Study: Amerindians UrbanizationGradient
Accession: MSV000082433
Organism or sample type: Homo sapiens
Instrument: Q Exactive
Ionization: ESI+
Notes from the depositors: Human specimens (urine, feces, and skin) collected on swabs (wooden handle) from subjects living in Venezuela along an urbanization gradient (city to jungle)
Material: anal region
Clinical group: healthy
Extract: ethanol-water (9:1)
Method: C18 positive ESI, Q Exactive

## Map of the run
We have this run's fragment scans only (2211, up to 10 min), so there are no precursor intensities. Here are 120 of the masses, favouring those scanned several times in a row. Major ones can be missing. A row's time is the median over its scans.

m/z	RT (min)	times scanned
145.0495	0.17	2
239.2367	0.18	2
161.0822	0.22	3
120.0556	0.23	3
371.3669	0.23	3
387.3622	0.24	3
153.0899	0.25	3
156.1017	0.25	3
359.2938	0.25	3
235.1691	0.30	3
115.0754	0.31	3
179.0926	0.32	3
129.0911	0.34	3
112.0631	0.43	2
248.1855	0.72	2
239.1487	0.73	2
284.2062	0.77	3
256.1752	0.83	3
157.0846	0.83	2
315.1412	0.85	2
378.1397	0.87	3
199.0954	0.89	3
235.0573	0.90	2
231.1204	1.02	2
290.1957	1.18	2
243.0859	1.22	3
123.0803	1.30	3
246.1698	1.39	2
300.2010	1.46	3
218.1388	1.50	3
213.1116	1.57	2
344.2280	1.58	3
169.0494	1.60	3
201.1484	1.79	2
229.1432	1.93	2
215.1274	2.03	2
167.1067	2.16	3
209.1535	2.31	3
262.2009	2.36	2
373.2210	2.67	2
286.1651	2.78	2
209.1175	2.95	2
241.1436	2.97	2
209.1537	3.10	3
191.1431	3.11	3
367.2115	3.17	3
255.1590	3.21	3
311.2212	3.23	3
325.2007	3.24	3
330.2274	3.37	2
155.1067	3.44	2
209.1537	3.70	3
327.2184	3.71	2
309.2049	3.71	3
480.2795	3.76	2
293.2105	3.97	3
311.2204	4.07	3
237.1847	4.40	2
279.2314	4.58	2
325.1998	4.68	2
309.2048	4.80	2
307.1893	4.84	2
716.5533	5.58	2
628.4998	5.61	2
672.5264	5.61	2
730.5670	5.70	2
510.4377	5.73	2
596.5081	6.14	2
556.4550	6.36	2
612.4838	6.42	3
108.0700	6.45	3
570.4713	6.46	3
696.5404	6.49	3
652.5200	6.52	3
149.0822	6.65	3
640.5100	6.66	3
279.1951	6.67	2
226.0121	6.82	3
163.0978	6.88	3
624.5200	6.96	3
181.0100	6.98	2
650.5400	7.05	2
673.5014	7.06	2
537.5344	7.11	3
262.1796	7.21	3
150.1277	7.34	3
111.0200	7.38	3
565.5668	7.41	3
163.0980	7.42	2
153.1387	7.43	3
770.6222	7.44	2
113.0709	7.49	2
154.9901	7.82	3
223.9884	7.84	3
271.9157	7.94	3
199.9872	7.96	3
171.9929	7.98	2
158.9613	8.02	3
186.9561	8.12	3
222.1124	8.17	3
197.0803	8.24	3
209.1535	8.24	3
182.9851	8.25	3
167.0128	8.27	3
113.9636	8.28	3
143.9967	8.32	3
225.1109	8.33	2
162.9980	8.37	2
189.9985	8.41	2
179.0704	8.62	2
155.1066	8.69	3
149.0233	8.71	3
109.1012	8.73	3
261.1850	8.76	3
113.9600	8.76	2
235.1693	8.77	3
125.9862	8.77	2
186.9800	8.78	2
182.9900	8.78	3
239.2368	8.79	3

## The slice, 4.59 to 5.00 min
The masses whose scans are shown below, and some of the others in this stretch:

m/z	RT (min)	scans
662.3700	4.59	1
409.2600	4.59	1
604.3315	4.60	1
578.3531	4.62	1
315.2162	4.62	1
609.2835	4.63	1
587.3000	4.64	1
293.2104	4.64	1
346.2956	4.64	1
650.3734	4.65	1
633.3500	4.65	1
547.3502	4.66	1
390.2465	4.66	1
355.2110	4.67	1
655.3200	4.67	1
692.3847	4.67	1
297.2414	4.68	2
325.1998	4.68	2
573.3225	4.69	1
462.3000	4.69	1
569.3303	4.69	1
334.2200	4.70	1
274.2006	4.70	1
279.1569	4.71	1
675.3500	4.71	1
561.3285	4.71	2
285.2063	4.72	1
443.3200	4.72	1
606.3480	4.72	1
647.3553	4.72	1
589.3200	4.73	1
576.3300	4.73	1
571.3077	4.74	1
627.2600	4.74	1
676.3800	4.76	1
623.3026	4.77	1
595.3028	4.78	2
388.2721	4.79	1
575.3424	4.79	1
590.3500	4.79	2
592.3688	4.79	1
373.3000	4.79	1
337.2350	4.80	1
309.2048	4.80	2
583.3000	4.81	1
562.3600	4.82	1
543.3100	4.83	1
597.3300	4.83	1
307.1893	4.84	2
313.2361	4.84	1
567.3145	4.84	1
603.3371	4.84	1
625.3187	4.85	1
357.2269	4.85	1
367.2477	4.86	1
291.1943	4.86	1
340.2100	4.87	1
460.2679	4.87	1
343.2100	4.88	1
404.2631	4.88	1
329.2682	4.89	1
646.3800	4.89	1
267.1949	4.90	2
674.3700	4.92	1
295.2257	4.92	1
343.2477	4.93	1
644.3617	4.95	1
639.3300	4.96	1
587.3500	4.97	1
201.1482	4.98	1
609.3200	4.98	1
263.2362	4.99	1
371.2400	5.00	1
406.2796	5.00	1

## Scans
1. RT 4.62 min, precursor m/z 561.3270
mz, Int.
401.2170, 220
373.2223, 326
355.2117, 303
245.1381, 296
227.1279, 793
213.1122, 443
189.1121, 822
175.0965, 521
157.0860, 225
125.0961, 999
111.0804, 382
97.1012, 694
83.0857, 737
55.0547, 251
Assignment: Best ion formula, uncertain: C28H49O11+.
Assigned peaks:
  55.0547 C4H7+
  83.0857 C6H11+
  97.1012 C7H13+
  111.0804 C7H11O+
  157.0860 C8H13O3+
  175.0965 C8H15O4+
  189.1121 C9H17O4+
  213.1122 C11H17O4+
  227.1279 C12H19O4+
  245.1381 C12H21O5+
  355.2117 C19H31O6+
  373.2223 C19H33O7+
  401.2170 C20H33O8+

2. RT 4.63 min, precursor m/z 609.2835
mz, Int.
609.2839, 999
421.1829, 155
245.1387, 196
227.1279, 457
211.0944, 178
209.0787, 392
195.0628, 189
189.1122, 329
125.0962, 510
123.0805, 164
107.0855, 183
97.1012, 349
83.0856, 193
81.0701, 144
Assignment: Low-mass fragments fit 107.0855 C8H11+, 97.1012 C7H13+, 83.0856 C6H11+, 81.0701 C6H9+.

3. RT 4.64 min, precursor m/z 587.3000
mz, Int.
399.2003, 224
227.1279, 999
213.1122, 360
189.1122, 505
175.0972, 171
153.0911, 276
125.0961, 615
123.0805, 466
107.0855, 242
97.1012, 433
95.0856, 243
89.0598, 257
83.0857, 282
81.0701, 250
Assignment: Tentative formulas, best first: C29H48O10P+ 0.14. Low-mass fragments fit 107.0855 C8H11+, 97.1012 C7H13+, 95.0856 C7H11+, 89.0598 C4H9O2+, 83.0857 C6H11+, 81.0701 C6H9+. Possible markers: 89.0598 (polyethylene glycol unit).

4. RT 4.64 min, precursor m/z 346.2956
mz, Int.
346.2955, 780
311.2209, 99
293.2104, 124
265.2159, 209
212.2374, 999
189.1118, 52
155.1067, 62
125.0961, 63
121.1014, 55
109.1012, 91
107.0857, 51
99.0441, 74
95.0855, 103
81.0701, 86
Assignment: Tentative formulas, best first: C19H40NO4+ 0.63. If C19H40NO4+: fragments: 265.2159 C17H29O2+, 212.2374 C14H30N+, 189.1118 C9H17O4+, 155.1067 C9H15O2+, 109.1012 C8H13+, 107.0857 C8H11+, 99.0441 C5H7O2+, 95.0855 C7H11+, 81.0701 C6H9+.

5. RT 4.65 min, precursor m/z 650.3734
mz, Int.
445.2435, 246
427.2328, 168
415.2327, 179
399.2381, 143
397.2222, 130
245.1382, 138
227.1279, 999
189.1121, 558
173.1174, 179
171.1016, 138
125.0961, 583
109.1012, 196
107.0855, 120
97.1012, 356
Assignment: Best ion formula, uncertain: C31H56NO13+.
Assigned peaks:
  97.1012 C7H13+
  107.0855 C8H11+
  109.1012 C8H13+
  171.1016 C9H15O3+
  173.1174 C9H17O3+
  189.1121 C9H17O4+
  227.1279 C12H19O4+
  245.1382 C12H21O5+
  397.2222 C21H33O7+
  399.2381 C21H35O7+
  415.2327 C21H35O8+
  427.2328 C22H35O8+
  445.2435 C22H37O9+

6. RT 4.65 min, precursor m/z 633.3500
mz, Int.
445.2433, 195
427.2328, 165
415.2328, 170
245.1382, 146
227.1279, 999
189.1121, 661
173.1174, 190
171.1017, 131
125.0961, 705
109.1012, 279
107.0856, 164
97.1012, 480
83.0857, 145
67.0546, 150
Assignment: Best ion formula, uncertain: C31H53O13+. Another ion of the same compound would help confirm this. (p = 0.55).
Assigned peaks:
  67.0546 C5H7+
  83.0857 C6H11+
  97.1012 C7H13+
  107.0856 C8H11+
  109.1012 C8H13+
  171.1017 C9H15O3+
  173.1174 C9H17O3+
  189.1121 C9H17O4+
  227.1279 C12H19O4+
  245.1382 C12H21O5+
  415.2328 C21H35O8+
  427.2328 C22H35O8+
  445.2433 C22H37O9+

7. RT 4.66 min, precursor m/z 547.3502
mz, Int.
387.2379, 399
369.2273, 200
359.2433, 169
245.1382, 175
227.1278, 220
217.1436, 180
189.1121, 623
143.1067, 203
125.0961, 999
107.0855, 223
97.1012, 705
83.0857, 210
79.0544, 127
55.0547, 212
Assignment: Likely formula C28H50O10 ([M+H]+, ion C28H51O10+). (p = 0.84).
Assigned peaks:
  55.0547 C4H7+
  79.0544 C6H7+
  83.0857 C6H11+
  97.1012 C7H13+
  107.0855 C8H11+
  143.1067 C8H15O2+
  189.1121 C9H17O4+
  217.1436 C11H21O4+
  227.1278 C12H19O4+
  245.1382 C12H21O5+
  359.2433 C19H35O6+
  369.2273 C20H33O6+
  387.2379 C20H35O7+

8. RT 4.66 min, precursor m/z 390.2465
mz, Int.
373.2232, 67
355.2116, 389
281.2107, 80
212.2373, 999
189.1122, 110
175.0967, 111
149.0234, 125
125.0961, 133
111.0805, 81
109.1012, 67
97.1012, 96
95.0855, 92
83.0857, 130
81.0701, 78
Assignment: Tentative formulas, best first: C19H36NO7+ 0.62. Top candidate: [M+NH4]+ of C19H32O7. If C19H36NO7+: fragments: 373.2232 C19H33O7+, 355.2116 C19H31O6+, 281.2107 C17H29O3+, 212.2373 C14H30N+, 189.1122 C9H17O4+, 175.0967 C8H15O4+, 149.0234 C8H5O3+, 111.0805 C7H11O+, 109.1012 C8H13+, 97.1012 C7H13+, 95.0855 C7H11+, 83.0857 C6H11+, 81.0701 C6H9+.

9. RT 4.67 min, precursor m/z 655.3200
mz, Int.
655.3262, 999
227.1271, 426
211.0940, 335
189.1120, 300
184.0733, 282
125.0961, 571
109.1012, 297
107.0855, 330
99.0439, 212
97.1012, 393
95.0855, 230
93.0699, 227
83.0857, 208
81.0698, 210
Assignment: Low-mass fragments fit 109.1012 C8H13+, 107.0855 C8H11+, 97.1012 C7H13+, 95.0855 C7H11+, 93.0699 C7H9+, 83.0857 C6H11+, 81.0698 C6H9+.

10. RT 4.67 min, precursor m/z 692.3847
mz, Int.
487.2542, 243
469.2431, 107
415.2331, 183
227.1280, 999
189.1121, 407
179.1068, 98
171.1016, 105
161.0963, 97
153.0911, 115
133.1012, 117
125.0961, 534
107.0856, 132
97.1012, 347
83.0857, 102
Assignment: Likely formula C33H54O14 ([M+NH4]+, ion C33H58NO14+). This scan alone may not settle the call. (p = 0.77).
Assigned peaks:
  83.0857 C6H11+
  97.1012 C7H13+
  107.0856 C8H11+
  153.0911 C9H13O2+
  161.0963 C11H13O+
  171.1016 C9H15O3+
  179.1068 C11H15O2+
  189.1121 C9H17O4+
  227.1280 C12H19O4+
  415.2331 C21H35O8+
  469.2431 C24H37O9+
  487.2542 C24H39O10+

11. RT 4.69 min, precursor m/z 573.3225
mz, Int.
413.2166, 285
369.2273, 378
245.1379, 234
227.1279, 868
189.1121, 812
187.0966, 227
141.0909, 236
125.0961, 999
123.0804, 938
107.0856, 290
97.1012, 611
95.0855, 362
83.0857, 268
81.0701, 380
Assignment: Tentative formulas, best first: C36H45O6+ 0.63; C27H50NaO11+ 0.23. If C36H45O6+: fragments: 369.2273 C20H33O6+, 245.1379 C12H21O5+, 227.1279 C12H19O4+, 189.1121 C9H17O4+, 187.0966 C9H15O4+, 141.0909 C8H13O2+, 107.0856 C8H11+, 97.1012 C7H13+, 95.0855 C7H11+, 83.0857 C6H11+, 81.0701 C6H9+.

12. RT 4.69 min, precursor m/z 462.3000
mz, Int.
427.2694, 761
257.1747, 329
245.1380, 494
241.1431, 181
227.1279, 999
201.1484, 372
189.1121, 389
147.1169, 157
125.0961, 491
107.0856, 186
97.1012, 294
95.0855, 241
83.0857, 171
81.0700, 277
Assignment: Best ion formula, uncertain: C23H45NO6P+. Another ion of the same compound would help confirm this. (p = 0.58).
Assigned peaks:
  81.0700 C6H9+
  83.0857 C6H11+
  95.0855 C7H11+
  97.1012 C7H13+
  107.0856 C8H11+
  147.1169 C11H15+
  201.1484 C11H21O3+

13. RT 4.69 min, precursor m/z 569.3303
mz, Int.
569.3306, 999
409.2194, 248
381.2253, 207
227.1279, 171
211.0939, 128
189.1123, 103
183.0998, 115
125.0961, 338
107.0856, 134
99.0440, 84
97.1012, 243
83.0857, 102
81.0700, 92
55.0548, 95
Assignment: Elutes with scan 7, and the two masses fit one molecule, C28H50O10, as [M+H]+ there and [M+Na]+ here. The ion is then C28H50NaO10+.
Assigned peaks:
  55.0548 C4H7+
  81.0700 C6H9+
  83.0857 C6H11+
  97.1012 C7H13+
  99.0440 C5H7O2+
  107.0856 C8H11+
  183.0998 C8H16NaO3+
  189.1123 C9H17O4+
  211.0939 C9H16NaO4+
  227.1279 C12H19O4+
  381.2253 C19H34NaO6+
  409.2194 C20H34NaO7+
  569.3306 C28H50NaO10+ precursor

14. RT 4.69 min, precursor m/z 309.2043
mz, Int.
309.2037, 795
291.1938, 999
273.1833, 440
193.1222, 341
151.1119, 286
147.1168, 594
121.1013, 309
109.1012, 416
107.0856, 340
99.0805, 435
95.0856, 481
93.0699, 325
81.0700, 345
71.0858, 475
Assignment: Neutral losses: H2O to 291.1938, 2 H2O to 273.1833. Low-mass fragments fit 151.1119 C10H15O+, 147.1168 C11H15+, 109.1012 C8H13+, 107.0856 C8H11+, 99.0805 C6H11O+, 95.0856 C7H11+, 93.0699 C7H9+, 81.0700 C6H9+, 71.0858 C5H11+.

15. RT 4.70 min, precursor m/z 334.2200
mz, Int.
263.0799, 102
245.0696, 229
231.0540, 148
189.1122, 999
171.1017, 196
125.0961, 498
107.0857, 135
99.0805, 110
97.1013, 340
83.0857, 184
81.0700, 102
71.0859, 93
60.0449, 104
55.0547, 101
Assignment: Likely formula C16H28O6 ([M+NH4]+, ion C16H32NO6+). (p = 0.88).
Assigned peaks:
  55.0547 C4H7+
  71.0859 C5H11+
  81.0700 C6H9+
  83.0857 C6H11+
  97.1013 C7H13+
  99.0805 C6H11O+
  107.0857 C8H11+
  171.1017 C9H15O3+
  189.1122 C9H17O4+
Possible structures for C16H28O6 [M+NH4]+ (probability):
  9-(hexanoyloxymethoxy)-9-oxononanoic acid, CCCCCC(=O)OCOC(=O)CCCCCCCC(=O)O (29%)
  not listed (71%)

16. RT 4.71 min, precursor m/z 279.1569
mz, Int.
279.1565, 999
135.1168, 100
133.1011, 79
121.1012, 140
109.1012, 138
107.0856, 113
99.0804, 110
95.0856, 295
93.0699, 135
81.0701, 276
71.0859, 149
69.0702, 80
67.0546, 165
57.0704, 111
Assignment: Best ion formula, uncertain: C14H24NaO4+. (p = 0.59).
Assigned peaks:
  57.0704 C4H9+
  67.0546 C5H7+
  69.0702 C5H9+
  71.0859 C5H11+
  81.0701 C6H9+
  93.0699 C7H9+
  95.0856 C7H11+
  99.0804 C6H11O+
  107.0856 C8H11+
  109.1012 C8H13+
  135.1168 C10H15+
  279.1565 C14H24NaO4+ precursor

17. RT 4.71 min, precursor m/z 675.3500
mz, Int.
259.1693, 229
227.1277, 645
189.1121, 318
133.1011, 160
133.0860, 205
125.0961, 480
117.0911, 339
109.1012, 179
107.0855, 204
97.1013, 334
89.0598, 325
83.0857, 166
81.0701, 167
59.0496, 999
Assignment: Tentative formulas, best first: C38H52NaO9+ 0.09. Low-mass fragments fit 117.0911 C6H13O2+, 109.1012 C8H13+, 107.0855 C8H11+, 97.1013 C7H13+, 89.0598 C4H9O2+, 83.0857 C6H11+, 81.0701 C6H9+, 59.0496 C3H7O+. Possible markers: 89.0598 (polyethylene glycol unit).

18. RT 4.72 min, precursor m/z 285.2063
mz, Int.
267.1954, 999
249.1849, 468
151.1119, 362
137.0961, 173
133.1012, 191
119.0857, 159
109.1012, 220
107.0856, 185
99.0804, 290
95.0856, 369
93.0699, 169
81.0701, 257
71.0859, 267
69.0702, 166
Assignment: Likely formula C16H28O4 ([M+H]+, ion C16H29O4+). (p = 0.80).
Assigned peaks:
  69.0702 C5H9+
  71.0859 C5H11+
  81.0701 C6H9+
  93.0699 C7H9+
  95.0856 C7H11+
  99.0804 C6H11O+
  107.0856 C8H11+
  109.1012 C8H13+
  119.0857 C9H11+
  137.0961 C9H13O+
  151.1119 C10H15O+
  249.1849 C16H25O2+
  267.1954 C16H27O3+

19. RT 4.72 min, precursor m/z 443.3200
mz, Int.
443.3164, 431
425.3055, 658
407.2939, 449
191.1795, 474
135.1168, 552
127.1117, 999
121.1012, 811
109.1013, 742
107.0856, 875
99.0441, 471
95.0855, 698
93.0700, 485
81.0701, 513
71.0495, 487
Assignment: Tentative formulas, best first: C25H47O4S+ 0.09. Low-mass fragments fit 135.1168 C10H15+, 127.1117 C8H15O+, 109.1013 C8H13+, 107.0856 C8H11+, 99.0441 C5H7O2+, 95.0855 C7H11+, 93.0700 C7H9+, 81.0701 C6H9+, 71.0495 C4H7O+.

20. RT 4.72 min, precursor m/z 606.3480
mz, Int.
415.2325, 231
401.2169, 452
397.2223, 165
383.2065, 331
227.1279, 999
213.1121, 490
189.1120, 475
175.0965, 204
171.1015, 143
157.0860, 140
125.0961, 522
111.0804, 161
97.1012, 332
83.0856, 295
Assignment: Best ion formula, uncertain: C29H52NO12+.
Assigned peaks:
  83.0856 C6H11+
  97.1012 C7H13+
  111.0804 C7H11O+
  157.0860 C8H13O3+
  171.1015 C9H15O3+
  175.0965 C8H15O4+
  189.1120 C9H17O4+
  213.1121 C11H17O4+
  227.1279 C12H19O4+
  383.2065 C20H31O7+
  397.2223 C21H33O7+
  401.2169 C20H33O8+
  415.2325 C21H35O8+

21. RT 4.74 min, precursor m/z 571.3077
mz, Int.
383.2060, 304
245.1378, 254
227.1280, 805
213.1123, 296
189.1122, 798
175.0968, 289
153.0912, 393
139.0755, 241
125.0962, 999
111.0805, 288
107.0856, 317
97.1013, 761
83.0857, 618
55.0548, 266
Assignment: Likely formula C29H46O11 ([M+H]+, ion C29H47O11+). (p = 0.75).
Assigned peaks:
  55.0548 C4H7+
  83.0857 C6H11+
  97.1013 C7H13+
  107.0856 C8H11+
  111.0805 C7H11O+
  139.0755 C8H11O2+
  153.0912 C9H13O2+
  175.0968 C8H15O4+
  189.1122 C9H17O4+
  213.1123 C11H17O4+
  227.1280 C12H19O4+
  245.1378 C12H21O5+
  383.2060 C20H31O7+

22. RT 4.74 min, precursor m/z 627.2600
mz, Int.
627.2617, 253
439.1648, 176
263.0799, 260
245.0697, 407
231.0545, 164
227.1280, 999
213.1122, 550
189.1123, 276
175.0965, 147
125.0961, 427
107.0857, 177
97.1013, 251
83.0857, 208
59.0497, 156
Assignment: Low-mass fragments fit 107.0857 C8H11+, 97.1013 C7H13+, 83.0857 C6H11+, 59.0497 C3H7O+.

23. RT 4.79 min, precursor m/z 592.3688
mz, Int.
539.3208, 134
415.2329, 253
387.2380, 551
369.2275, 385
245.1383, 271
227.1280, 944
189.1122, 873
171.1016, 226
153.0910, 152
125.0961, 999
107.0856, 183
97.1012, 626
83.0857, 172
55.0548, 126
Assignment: Likely formula C29H50O11 ([M+NH4]+, ion C29H54NO11+). (p = 1.00).
Assigned peaks:
  55.0548 C4H7+
  83.0857 C6H11+
  97.1012 C7H13+
  107.0856 C8H11+
  153.0910 C9H13O2+
  171.1016 C9H15O3+
  189.1122 C9H17O4+
  227.1280 C12H19O4+
  245.1383 C12H21O5+
  369.2275 C20H33O6+
  387.2380 C20H35O7+
  415.2329 C21H35O8+
  539.3208 C29H47O9+

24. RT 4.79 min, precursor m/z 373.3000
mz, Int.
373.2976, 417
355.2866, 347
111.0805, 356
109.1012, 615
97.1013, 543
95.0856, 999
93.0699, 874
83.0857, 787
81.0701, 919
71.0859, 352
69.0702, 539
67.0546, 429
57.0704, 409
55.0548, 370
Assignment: Low-mass fragments fit 111.0805 C7H11O+, 109.1012 C8H13+, 97.1013 C7H13+, 95.0856 C7H11+, 93.0699 C7H9+, 83.0857 C6H11+, 81.0701 C6H9+, 71.0859 C5H11+, 69.0702 C5H9+, 67.0546 C5H7+, 57.0704 C4H9+, 55.0548 C4H7+.

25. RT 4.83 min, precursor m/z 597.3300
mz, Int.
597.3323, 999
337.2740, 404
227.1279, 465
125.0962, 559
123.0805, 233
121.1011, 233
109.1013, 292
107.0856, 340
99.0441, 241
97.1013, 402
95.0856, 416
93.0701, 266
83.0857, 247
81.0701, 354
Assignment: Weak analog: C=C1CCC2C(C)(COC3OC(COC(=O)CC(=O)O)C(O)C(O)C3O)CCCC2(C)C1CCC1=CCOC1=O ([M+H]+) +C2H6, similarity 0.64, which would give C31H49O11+. Low-mass fragments fit 109.1013 C8H13+, 107.0856 C8H11+, 99.0441 C5H7O2+, 97.1013 C7H13+, 95.0856 C7H11+, 93.0701 C7H9+, 83.0857 C6H11+, 81.0701 C6H9+.

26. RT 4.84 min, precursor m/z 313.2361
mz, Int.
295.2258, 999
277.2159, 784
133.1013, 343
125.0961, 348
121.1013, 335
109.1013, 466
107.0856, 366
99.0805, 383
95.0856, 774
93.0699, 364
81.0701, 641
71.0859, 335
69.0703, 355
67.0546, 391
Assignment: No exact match. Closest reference: FA 18:3;O ([M+H]+ 295.2268), shifted by +18.0106 (+H2O). Ion formula C18H33O4+. Probably water added: a hydrated form, or a less dehydrated ion of the same compound; the site is not known. The link is tentative.
Assigned peaks:
  67.0546 C5H7+
  69.0703 C5H9+
  71.0859 C5H11+
  81.0701 C6H9+
  93.0699 C7H9+
  95.0856 C7H11+
  99.0805 C6H11O+
  107.0856 C8H11+
  109.1013 C8H13+
  277.2159 C18H29O2+
  295.2258 C18H31O3+

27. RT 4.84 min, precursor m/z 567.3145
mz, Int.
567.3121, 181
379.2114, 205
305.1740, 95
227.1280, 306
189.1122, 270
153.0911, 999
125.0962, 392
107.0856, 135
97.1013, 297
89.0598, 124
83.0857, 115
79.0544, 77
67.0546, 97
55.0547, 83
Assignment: Best ion formula, uncertain: C30H47O10+. Another ion of the same compound would help confirm this. (p = 0.51).
Assigned peaks:
  55.0547 C4H7+
  67.0546 C5H7+
  79.0544 C6H7+
  83.0857 C6H11+
  89.0598 C4H9O2+
  97.1013 C7H13+
  107.0856 C8H11+
  153.0911 C9H13O2+
  189.1122 C9H17O4+
  227.1280 C12H19O4+
  305.1740 C18H25O4+
  379.2114 C21H31O6+
  567.3121 C30H47O10+ precursor

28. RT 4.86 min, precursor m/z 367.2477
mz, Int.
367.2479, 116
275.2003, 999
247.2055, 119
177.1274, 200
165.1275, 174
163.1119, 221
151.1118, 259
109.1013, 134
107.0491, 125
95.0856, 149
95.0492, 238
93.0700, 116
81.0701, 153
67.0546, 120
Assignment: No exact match. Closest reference: FA 18:2;O3 ([M+H-H2O]+ 311.2217), shifted by +56.0262 (+C3H4O). Ion formula C21H35O5+. Treat the relationship as a lead only.
Assigned peaks:
  67.0546 C5H7+
  81.0701 C6H9+
  93.0700 C7H9+
  95.0492 C6H7O+
  95.0856 C7H11+
  109.1013 C8H13+
  151.1118 C10H15O+
  163.1119 C11H15O+
  165.1275 C11H17O+
  177.1274 C12H17O+
  275.2003 C18H27O2+
  367.2479 C21H35O5+ precursor

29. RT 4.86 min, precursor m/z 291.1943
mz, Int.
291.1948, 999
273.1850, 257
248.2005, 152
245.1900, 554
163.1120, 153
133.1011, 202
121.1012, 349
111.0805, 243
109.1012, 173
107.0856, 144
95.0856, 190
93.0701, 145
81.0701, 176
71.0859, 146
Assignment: Ion formula C18H27O3+; adduct and structure open. (p = 1.00).
Assigned peaks:
  71.0859 C5H11+
  81.0701 C6H9+
  93.0701 C7H9+
  95.0856 C7H11+
  107.0856 C8H11+
  109.1012 C8H13+
  111.0805 C7H11O+
  163.1120 C11H15O+
  245.1900 C17H25O+
  273.1850 C18H25O2+
  291.1948 C18H27O3+ precursor

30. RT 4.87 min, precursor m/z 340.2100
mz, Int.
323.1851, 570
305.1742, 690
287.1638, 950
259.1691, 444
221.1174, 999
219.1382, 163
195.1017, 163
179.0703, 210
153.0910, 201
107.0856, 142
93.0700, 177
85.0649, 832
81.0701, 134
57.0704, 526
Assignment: Likely formula C18H26O5 ([M+NH4]+, ion C18H30NO5+). (p = 0.98).
Assigned peaks:
  57.0704 C4H9+
  81.0701 C6H9+
  85.0649 C5H9O+
  93.0700 C7H9+
  107.0856 C8H11+
  153.0910 C9H13O2+
  179.0703 C10H11O3+
  195.1017 C11H15O3+
  219.1382 C14H19O2+
  221.1174 C13H17O3+
  259.1691 C17H23O2+
  287.1638 C18H23O3+
  305.1742 C18H25O4+
  323.1851 C18H27O5+

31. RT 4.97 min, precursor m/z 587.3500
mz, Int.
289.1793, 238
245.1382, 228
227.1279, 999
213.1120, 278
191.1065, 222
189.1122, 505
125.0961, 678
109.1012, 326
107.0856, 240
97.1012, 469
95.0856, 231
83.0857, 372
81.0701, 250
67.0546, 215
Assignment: Low-mass fragments fit 109.1012 C8H13+, 107.0856 C8H11+, 97.1012 C7H13+, 95.0856 C7H11+, 83.0857 C6H11+, 81.0701 C6H9+, 67.0546 C5H7+.

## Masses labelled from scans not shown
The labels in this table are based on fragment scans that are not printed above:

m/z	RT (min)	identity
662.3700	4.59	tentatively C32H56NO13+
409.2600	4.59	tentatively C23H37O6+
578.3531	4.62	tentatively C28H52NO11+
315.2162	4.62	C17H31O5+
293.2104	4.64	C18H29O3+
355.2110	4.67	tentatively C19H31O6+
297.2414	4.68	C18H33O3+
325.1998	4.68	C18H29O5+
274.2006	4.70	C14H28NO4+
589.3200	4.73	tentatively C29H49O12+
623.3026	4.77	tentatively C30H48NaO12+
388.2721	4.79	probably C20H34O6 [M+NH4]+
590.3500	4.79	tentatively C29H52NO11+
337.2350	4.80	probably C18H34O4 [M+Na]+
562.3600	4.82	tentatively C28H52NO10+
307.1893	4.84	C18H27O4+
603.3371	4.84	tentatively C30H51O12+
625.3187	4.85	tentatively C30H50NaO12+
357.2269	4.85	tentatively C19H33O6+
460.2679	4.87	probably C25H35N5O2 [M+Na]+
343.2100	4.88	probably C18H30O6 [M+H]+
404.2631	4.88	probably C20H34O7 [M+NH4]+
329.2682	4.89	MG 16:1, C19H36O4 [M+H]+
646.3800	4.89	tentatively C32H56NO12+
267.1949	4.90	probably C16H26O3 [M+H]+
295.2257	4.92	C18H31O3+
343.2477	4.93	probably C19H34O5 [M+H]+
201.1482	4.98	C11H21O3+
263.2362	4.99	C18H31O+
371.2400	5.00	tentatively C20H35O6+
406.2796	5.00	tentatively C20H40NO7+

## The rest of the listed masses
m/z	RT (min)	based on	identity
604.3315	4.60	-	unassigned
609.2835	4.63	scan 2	unassigned
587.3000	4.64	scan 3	unassigned
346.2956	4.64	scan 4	unassigned
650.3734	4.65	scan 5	tentatively C31H56NO13+
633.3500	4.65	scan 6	tentatively C31H53O13+
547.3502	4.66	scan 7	probably C28H50O10 [M+H]+
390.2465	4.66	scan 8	unassigned
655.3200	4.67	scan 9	unassigned
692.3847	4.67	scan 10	probably C33H54O14 [M+NH4]+
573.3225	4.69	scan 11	unassigned
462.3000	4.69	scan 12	tentatively C23H45NO6P+
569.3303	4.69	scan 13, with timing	probably [M+Na]+ of the molecule that gives 547.3502 (C28H50O10)
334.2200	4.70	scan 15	probably C16H28O6 [M+NH4]+
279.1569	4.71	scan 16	tentatively C14H24NaO4+
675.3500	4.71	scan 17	unassigned
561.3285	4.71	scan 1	tentatively C28H49O11+
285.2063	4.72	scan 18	probably C16H28O4 [M+H]+
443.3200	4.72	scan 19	unassigned
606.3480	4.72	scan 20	tentatively C29H52NO12+
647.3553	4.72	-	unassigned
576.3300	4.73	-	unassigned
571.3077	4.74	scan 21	probably C29H46O11 [M+H]+
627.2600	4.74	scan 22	unassigned
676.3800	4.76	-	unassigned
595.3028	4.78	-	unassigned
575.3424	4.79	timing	probably [M+H]+ of the molecule that gives 592.3688 (C29H50O11)
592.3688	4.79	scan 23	probably C29H50O11 [M+NH4]+
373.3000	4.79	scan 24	unassigned
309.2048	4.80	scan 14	unassigned
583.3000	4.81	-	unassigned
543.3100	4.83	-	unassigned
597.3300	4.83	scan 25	unassigned
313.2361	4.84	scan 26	C18H33O4+
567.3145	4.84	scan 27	tentatively C30H47O10+
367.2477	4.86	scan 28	C21H35O5+
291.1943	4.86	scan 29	C18H27O3+
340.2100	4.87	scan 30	probably C18H26O5 [M+NH4]+
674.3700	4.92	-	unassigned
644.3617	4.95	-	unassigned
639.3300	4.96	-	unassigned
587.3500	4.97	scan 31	unassigned
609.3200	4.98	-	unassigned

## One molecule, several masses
- At 4.66 min, 2 masses probably come from one molecule, C28H50O10: 547.3502 [M+H]+ and 569.3303 [M+Na]+.
- At 4.79 min, 2 masses probably come from one molecule, C29H50O11: 592.3688 [M+NH4]+ and 575.3424 [M+H]+.